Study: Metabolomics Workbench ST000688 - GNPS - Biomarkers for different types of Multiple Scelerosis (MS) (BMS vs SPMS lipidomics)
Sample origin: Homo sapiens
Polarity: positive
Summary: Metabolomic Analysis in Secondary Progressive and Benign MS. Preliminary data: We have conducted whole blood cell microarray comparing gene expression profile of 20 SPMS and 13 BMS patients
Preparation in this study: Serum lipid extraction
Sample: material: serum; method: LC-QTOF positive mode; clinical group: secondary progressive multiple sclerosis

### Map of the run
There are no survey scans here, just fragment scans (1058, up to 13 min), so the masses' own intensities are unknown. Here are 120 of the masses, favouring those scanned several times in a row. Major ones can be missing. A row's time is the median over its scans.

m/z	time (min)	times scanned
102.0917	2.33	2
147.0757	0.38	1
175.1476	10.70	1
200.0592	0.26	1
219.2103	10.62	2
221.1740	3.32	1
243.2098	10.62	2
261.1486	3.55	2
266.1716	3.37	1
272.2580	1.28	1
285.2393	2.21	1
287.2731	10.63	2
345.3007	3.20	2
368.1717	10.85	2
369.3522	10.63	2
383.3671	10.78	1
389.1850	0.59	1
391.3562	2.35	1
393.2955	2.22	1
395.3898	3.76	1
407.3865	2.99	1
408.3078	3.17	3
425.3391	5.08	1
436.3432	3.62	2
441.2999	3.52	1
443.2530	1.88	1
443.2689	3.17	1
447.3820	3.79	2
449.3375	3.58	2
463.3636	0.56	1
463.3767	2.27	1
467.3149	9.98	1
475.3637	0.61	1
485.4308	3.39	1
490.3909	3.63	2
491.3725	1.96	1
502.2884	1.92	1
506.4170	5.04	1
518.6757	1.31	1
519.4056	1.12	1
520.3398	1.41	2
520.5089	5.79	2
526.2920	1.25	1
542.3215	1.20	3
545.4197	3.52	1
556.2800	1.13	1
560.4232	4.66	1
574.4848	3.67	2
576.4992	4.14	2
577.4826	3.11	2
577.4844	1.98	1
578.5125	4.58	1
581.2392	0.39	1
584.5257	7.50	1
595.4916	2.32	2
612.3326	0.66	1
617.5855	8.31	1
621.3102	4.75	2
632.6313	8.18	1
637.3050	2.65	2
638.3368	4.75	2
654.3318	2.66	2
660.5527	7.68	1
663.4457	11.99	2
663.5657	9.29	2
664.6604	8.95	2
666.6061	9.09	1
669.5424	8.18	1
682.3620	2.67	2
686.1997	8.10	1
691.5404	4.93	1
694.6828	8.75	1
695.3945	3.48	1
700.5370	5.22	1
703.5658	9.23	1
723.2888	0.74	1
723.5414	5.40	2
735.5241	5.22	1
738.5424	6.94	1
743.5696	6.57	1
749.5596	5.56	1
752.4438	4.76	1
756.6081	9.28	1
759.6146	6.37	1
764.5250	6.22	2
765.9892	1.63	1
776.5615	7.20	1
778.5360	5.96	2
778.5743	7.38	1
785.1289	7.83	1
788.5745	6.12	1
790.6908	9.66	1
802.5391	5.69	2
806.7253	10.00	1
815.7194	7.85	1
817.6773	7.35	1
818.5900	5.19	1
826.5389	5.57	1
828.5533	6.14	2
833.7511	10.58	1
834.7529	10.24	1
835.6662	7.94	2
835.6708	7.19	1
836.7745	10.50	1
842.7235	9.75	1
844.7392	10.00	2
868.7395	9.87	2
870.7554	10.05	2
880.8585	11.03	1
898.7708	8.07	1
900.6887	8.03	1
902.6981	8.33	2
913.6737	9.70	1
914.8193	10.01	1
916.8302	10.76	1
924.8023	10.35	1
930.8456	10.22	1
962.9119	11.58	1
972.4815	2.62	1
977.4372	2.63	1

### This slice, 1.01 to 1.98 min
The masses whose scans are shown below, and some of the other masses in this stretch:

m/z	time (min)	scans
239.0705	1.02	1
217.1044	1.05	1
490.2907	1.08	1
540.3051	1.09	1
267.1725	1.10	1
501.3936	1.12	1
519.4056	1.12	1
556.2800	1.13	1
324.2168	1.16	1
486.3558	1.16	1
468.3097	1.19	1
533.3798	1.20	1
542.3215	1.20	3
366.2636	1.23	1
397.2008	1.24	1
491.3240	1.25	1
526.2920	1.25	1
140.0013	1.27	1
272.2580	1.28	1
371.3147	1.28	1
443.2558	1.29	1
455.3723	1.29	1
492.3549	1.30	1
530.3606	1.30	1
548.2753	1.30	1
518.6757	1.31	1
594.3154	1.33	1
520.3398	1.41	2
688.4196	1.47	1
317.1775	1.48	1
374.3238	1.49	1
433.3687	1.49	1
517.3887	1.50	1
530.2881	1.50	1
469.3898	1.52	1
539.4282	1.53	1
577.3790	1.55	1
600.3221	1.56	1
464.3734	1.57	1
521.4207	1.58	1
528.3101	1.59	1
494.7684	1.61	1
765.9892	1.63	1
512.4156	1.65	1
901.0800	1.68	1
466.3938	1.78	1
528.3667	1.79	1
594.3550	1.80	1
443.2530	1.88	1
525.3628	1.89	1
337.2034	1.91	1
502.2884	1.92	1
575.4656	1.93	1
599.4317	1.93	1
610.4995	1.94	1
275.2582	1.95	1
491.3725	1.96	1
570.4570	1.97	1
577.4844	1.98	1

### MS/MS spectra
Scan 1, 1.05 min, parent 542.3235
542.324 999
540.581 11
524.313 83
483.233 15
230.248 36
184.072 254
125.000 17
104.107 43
Level 3: LPC 20:5 | C28H48NO7P | [M+H]+.
Peak formulas, by exact mass:
- 104.107 C5H14NO+
- 125.000 C2H6O4P+
- 184.072 C5H15NO4P+
- 230.248 C14H32NO+
- 524.313 C28H47NO6P+ loss of H2O
- 542.324 precursor

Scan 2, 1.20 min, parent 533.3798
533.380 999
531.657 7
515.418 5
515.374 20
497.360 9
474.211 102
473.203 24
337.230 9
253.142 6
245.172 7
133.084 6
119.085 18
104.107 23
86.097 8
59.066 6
Fragments with one fitting formula: 104.107 C5H14NO+, 86.097 C5H12N+. Possible markers: 104.107 (choline). Formula: undetermined. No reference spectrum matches.

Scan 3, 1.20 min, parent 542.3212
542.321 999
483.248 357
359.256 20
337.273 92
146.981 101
Ion C26H50NNaO7P+, likely [M+Na]+ of C26H50NO7P; structure open.
Peak formulas, by exact mass:
- 146.981 C2H5NaO4P+
- 483.248 C23H41NaO7P+ loss of C3H9N
- 542.321 precursor

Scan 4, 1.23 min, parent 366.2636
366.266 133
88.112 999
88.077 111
Fragments with one fitting formula: 88.112 C5H14N+. Candidate ion formulas, none certain: C21H36NO4+, score 0.63. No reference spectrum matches.

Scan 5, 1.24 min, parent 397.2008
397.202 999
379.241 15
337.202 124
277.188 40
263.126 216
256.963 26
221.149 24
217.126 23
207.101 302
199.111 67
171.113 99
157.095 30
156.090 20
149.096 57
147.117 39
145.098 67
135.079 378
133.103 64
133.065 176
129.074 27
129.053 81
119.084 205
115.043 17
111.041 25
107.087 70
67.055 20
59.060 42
Ion formula probably C24H29O5+.
Peak formulas, by exact mass:
- 67.055 C5H7+
- 119.084 C9H11+
- 129.053 C6H9O3+
- 133.065 C9H9O+
- 135.079 C9H11O+
- 147.117 C11H15+
- 149.096 C10H13O+
- 199.111 C14H15O+
- 207.101 C12H15O3+
- 263.126 C15H19O4+
- 397.202 precursor
Candidates for C24H30O6 [M+H-H2O]+, with the chance of each:
- Dimethyldibenzylidene sorbitol, Cc1ccc(C2OC3COC(c4ccc(C)c(C)c4)OC3C(C(O)CO)O2)cc1C: 0.10
- Cc1cc(C)cc(C2OC3COC(c4cc(C)cc(C)c4)OC3C(C(O)CO)O2)c1: 0.03
- other: 0.87

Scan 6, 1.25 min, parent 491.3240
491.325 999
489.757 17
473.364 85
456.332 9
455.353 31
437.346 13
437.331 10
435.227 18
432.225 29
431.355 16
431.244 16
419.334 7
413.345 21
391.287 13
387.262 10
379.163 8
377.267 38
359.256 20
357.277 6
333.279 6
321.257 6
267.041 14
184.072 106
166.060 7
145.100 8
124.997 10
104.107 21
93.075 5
Tentatively the lipid SM 19:2;O2 (C24H47N2O6P, [M+H]+).

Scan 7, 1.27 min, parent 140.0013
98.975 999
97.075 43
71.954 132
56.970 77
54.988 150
Reads as inorganic or metal-containing ion.

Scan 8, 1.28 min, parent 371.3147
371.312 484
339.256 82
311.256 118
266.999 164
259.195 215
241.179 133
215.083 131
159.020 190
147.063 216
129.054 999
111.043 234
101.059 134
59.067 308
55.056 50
Ion formula C22H43O4+; adduct and structure open. This scan alone may not settle the call.
Peak formulas, by exact mass:
- 101.059 C5H9O2+
- 111.043 C6H7O2+
- 129.054 C6H9O3+
- 241.179 C14H25O3+
- 311.256 C19H35O3+ loss of C3H8O
- 371.312 precursor

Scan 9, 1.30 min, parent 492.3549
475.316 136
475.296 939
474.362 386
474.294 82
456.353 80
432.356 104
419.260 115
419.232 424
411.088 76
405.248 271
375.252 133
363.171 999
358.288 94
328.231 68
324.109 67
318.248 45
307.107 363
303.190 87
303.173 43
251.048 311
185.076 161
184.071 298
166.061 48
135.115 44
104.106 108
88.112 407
Fragments with one fitting formula: 104.106 C5H14NO+, 88.112 C5H14N+. Formula: undetermined. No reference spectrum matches.

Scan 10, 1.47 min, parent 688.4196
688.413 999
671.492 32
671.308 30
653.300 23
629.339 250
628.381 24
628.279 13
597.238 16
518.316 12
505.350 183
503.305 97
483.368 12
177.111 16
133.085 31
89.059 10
Tentatively the lipid PC 25:1;O2 (C33H64NO10P, [M+Na]+).
Peak formulas, by exact mass:
- 89.059 C4H9O2+
- 133.085 C6H13O3+
- 177.111 C8H17O4+
- 629.339 C30H55NaO10P+ loss of C3H9N
- 688.413 precursor

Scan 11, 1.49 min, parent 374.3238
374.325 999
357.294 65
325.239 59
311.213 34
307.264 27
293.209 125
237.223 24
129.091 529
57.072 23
Candidate ion formulas, none certain: C21H44NO4+, score 0.34. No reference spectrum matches.

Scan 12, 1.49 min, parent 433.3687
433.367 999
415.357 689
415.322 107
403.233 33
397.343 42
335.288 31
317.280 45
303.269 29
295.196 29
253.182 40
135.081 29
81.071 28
Ion formula C28H49O3+; adduct and structure open.
Peak formulas, by exact mass:
- 81.071 C6H9+
- 135.081 C9H11O+
- 303.269 C21H35O+
- 397.343 C28H45O+ loss of 2 H2O
- 415.357 C28H47O2+ loss of H2O
- 433.367 precursor
Candidates for C28H48O3 [M+H]+, with the chance of each:
- CCC1CC(=O)C(C)(CCC(=O)O)C2CCC3(C)C(C(C)CCCC(C)C)CCC3C12: 0.07
- O=C(O)CCCCCCCCCCCCCCCCCCCCCc1ccc(O)cc1 (in silico): 0.05
- 12-hexa-1,3-dienoxydocosa-9,11-dienoic acid, CCC=CC=COC(=CC=CCCCCCCCC(=O)O)CCCCCCCCCC: 0.04
- other: 0.84

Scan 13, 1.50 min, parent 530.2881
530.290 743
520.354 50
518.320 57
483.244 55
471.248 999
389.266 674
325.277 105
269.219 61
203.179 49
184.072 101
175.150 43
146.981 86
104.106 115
Ion formula probably C26H45NO8P+. This scan alone may not settle the call.
Peak formulas, by exact mass:
- 104.106 C5H14NO+
- 184.072 C5H15NO4P+
- 203.179 C15H23+
- 325.277 C23H35N+•
- 389.266 C24H37O4+
- 471.248 C24H40O7P+ loss of C2H5NO
- 530.290 precursor

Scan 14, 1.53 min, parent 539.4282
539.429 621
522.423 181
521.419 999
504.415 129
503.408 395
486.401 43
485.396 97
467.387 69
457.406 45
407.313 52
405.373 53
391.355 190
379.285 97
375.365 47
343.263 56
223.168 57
Ion C32H59O6+, likely [M+H]+ of C32H58O6; structure open.
Peak formulas, by exact mass:
- 223.168 C14H23O2+
- 379.285 C23H39O4+
- 391.355 C26H47O2+
- 405.373 C27H49O2+
- 407.313 C25H43O4+
- 457.406 C31H53O2+
- 467.387 C32H51O2+
- 485.396 C32H53O3+ loss of 3 H2O
- 503.408 C32H55O4+ loss of 2 H2O
- 504.415 C32H56O4+•
- 521.419 C32H57O5+ loss of H2O
- 539.429 precursor
Candidates for C32H58O6 [M+H]+, with the chance of each:
- 13,20-dioxodotriacontanedioic acid, O=C(O)CCCCCCCCCCCC(=O)CCCCCCC(=O)CCCCCCCCCCCC(=O)O: 0.11
- other: 0.89

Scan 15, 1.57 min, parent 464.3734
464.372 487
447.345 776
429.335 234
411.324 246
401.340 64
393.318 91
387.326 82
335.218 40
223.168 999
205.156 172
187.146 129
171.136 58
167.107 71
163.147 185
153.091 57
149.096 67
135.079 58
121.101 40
Ion formula probably C28H50NO4+.
Peak formulas, by exact mass:
- 121.101 C9H13+
- 149.096 C10H13O+
- 153.091 C9H13O2+
- 163.147 C12H19+
- 167.107 C10H15O2+
- 223.168 C14H23O2+
- 387.326 C26H43O2+ loss of C2H7NO2
- 401.340 C27H45O2+ loss of CH5NO2
- 411.324 C28H43O2+ loss of 2 H2O + NH3
- 429.335 C28H45O3+ loss of H2O + NH3
- 447.345 C28H47O4+ loss of NH3
- 464.372 precursor

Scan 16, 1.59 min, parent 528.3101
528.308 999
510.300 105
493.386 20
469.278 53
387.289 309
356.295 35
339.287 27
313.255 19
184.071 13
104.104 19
[M+H]+ of LPE 22:5, C27H46NO7P (rule-based lipid annotation).
Peak formulas, by exact mass:
- 339.287 C21H39O3+
- 356.295 C24H38NO+
- 387.289 C25H39O3+
- 510.300 C27H45NO6P+ loss of H2O
- 528.308 precursor

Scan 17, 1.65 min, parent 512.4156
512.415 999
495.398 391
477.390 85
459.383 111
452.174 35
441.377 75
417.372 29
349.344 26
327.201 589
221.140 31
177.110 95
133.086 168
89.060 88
Ion formula probably C26H58NO8+. This scan alone may not settle the call.
Peak formulas, by exact mass:
- 89.060 C4H9O2+
- 133.086 C6H13O3+
- 177.110 C8H17O4+
- 327.201 C14H31O8+
- 349.344 C24H45O+
- 512.415 precursor
Candidates for C26H54O8 [M+NH4]+, with the chance of each:
- Dodecylheptaglycol, CCCCCCCCCCCCOCCOCCOCCOCCOCCOCCOCCO: 0.23
- CCCCCCCC(CCCC)OCCOCCOCCOCCOCCOCCOCCO: 0.03
- other: 0.74

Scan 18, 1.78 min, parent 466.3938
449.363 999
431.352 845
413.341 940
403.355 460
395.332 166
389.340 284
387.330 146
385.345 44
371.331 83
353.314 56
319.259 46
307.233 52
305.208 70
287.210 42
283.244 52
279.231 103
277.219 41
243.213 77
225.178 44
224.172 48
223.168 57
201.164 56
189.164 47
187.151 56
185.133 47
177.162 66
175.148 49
Tentatively the lipid FA 28:4;O2 (C28H48O4, [M+NH4]+).
Peak formulas, by exact mass:
- 175.148 C13H19+
- 189.164 C14H21+
- 201.164 C15H21+
- 223.168 C14H23O2+
- 279.231 C18H31O2+
- 371.331 C26H43O+
- 385.345 C27H45O+
- 389.340 C26H45O2+ loss of C2H7NO2
- 395.332 C28H43O+
- 403.355 C27H47O2+ loss of CH5NO2
- 413.341 C28H45O2+ loss of 2 H2O + NH3
- 431.352 C28H47O3+ loss of H2O + NH3
- 449.363 C28H49O4+ loss of NH3

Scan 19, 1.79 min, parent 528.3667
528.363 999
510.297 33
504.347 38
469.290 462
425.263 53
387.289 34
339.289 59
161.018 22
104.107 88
Losses from the precursor: C3H9N to 469.290. Fragments with one fitting formula: 104.107 C5H14NO+. Possible markers: 104.107 (choline). Formula: undetermined. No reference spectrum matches.

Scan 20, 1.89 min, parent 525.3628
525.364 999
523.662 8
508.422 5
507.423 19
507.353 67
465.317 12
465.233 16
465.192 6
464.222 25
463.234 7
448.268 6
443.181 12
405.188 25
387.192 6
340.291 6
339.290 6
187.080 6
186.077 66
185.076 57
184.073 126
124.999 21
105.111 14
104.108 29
Losses from the precursor: H2O to 507.353. Fragments with one fitting formula: 104.108 C5H14NO+. Possible markers: 104.108 (choline). Candidate ion formulas, none certain: C25H54N2O7P+, score 0.12. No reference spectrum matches.

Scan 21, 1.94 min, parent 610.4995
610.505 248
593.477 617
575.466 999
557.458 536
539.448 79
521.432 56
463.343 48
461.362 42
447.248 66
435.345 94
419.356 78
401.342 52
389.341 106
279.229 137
Ion C36H68NO6+, likely [M+NH4]+ of C36H64O6; structure open.
Peak formulas, by exact mass:
- 389.341 C26H45O2+
- 435.345 C27H47O4+
- 521.432 C36H57O2+
- 539.448 C36H59O3+
- 557.458 C36H61O4+ loss of 2 H2O + NH3
- 575.466 C36H63O5+ loss of H2O + NH3
- 593.477 C36H65O6+ loss of NH3
- 610.505 precursor

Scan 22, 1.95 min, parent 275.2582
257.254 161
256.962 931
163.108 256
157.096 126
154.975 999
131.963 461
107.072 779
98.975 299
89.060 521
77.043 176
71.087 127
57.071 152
Ion formula probably C16H35O3+. This spectrum alone may not be enough to confirm it.

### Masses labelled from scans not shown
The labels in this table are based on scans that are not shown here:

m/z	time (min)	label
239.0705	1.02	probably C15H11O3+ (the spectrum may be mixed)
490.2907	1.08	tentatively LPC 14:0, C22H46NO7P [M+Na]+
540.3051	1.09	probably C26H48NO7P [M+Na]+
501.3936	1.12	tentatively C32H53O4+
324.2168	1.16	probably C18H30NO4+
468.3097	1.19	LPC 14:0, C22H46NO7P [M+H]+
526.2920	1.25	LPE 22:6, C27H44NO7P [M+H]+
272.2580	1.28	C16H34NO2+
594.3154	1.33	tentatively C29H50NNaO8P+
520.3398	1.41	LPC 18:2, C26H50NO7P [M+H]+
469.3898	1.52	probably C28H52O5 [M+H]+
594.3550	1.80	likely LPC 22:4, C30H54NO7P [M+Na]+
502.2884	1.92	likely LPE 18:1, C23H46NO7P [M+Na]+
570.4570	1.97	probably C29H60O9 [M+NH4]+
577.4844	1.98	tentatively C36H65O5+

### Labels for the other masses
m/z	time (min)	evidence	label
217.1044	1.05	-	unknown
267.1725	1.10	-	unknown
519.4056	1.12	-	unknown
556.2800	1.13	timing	probably [M+K]+ of the molecule that gives 540.3051 (C26H48NO7P)
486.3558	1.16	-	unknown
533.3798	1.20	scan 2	unknown
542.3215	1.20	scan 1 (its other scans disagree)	LPC 20:5, C28H48NO7P [M+H]+
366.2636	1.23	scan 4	unknown
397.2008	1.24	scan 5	tentatively C24H29O5+
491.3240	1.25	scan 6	tentatively SM 19:2;O2, C24H47N2O6P [M+H]+
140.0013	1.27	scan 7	probably an inorganic or metal-containing ion
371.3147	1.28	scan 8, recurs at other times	probably C22H43O4+ (perhaps background, or a peak's tail)
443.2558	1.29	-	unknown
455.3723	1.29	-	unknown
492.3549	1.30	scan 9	unknown
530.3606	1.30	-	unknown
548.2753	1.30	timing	probably [M+Na]+ of the molecule that gives 526.2920 (LPE 22:6)
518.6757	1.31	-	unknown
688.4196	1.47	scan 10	tentatively PC 25:1;O2, C33H64NO10P [M+Na]+
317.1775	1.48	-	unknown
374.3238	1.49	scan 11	unknown
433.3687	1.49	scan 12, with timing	probably [M+H-2H2O]+ of the molecule that gives 469.3898 (C28H52O5)
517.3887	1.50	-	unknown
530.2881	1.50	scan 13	tentatively C26H45NO8P+
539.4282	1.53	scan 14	probably C32H58O6 [M+H]+
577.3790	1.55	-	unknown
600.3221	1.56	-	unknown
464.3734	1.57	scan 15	tentatively C28H50NO4+
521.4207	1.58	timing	probably [M+H-H2O]+ of the molecule that gives 539.4282 (C32H58O6)
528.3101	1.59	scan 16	LPE 22:5, C27H46NO7P [M+H]+
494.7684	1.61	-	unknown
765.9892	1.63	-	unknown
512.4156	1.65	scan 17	tentatively C26H58NO8+
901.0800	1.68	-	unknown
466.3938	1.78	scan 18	tentatively FA 28:4;O2, C28H48O4 [M+NH4]+
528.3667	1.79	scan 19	unknown
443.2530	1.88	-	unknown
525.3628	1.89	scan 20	unknown
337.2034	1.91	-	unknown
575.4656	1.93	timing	probably [M+H-H2O]+ of the molecule that gives 610.4995 (C36H64O6)
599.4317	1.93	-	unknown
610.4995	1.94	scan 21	probably C36H64O6 [M+NH4]+
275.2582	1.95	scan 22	tentatively C16H35O3+
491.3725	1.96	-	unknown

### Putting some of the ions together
- At 1.09 min, 2 masses probably come from one molecule, C26H48NO7P: 540.3051 [M+Na]+ and 556.2800 [M+K]+.
- At 1.25 min, 2 masses probably come from one molecule, LPE 22:6 (C27H44NO7P): 526.2920 [M+H]+ and 548.2753 [M+Na]+.
- At 1.52 min, 2 masses probably come from one molecule, C28H52O5: 469.3898 [M+H]+ and 433.3687 [M+H-2H2O]+.
- At 1.53 min, 2 masses probably come from one molecule, C32H58O6: 539.4282 [M+H]+ and 521.4207 [M+H-H2O]+.
- At 1.94 min, 2 masses probably come from one molecule, C36H64O6: 610.4995 [M+NH4]+ and 575.4656 [M+H-H2O]+.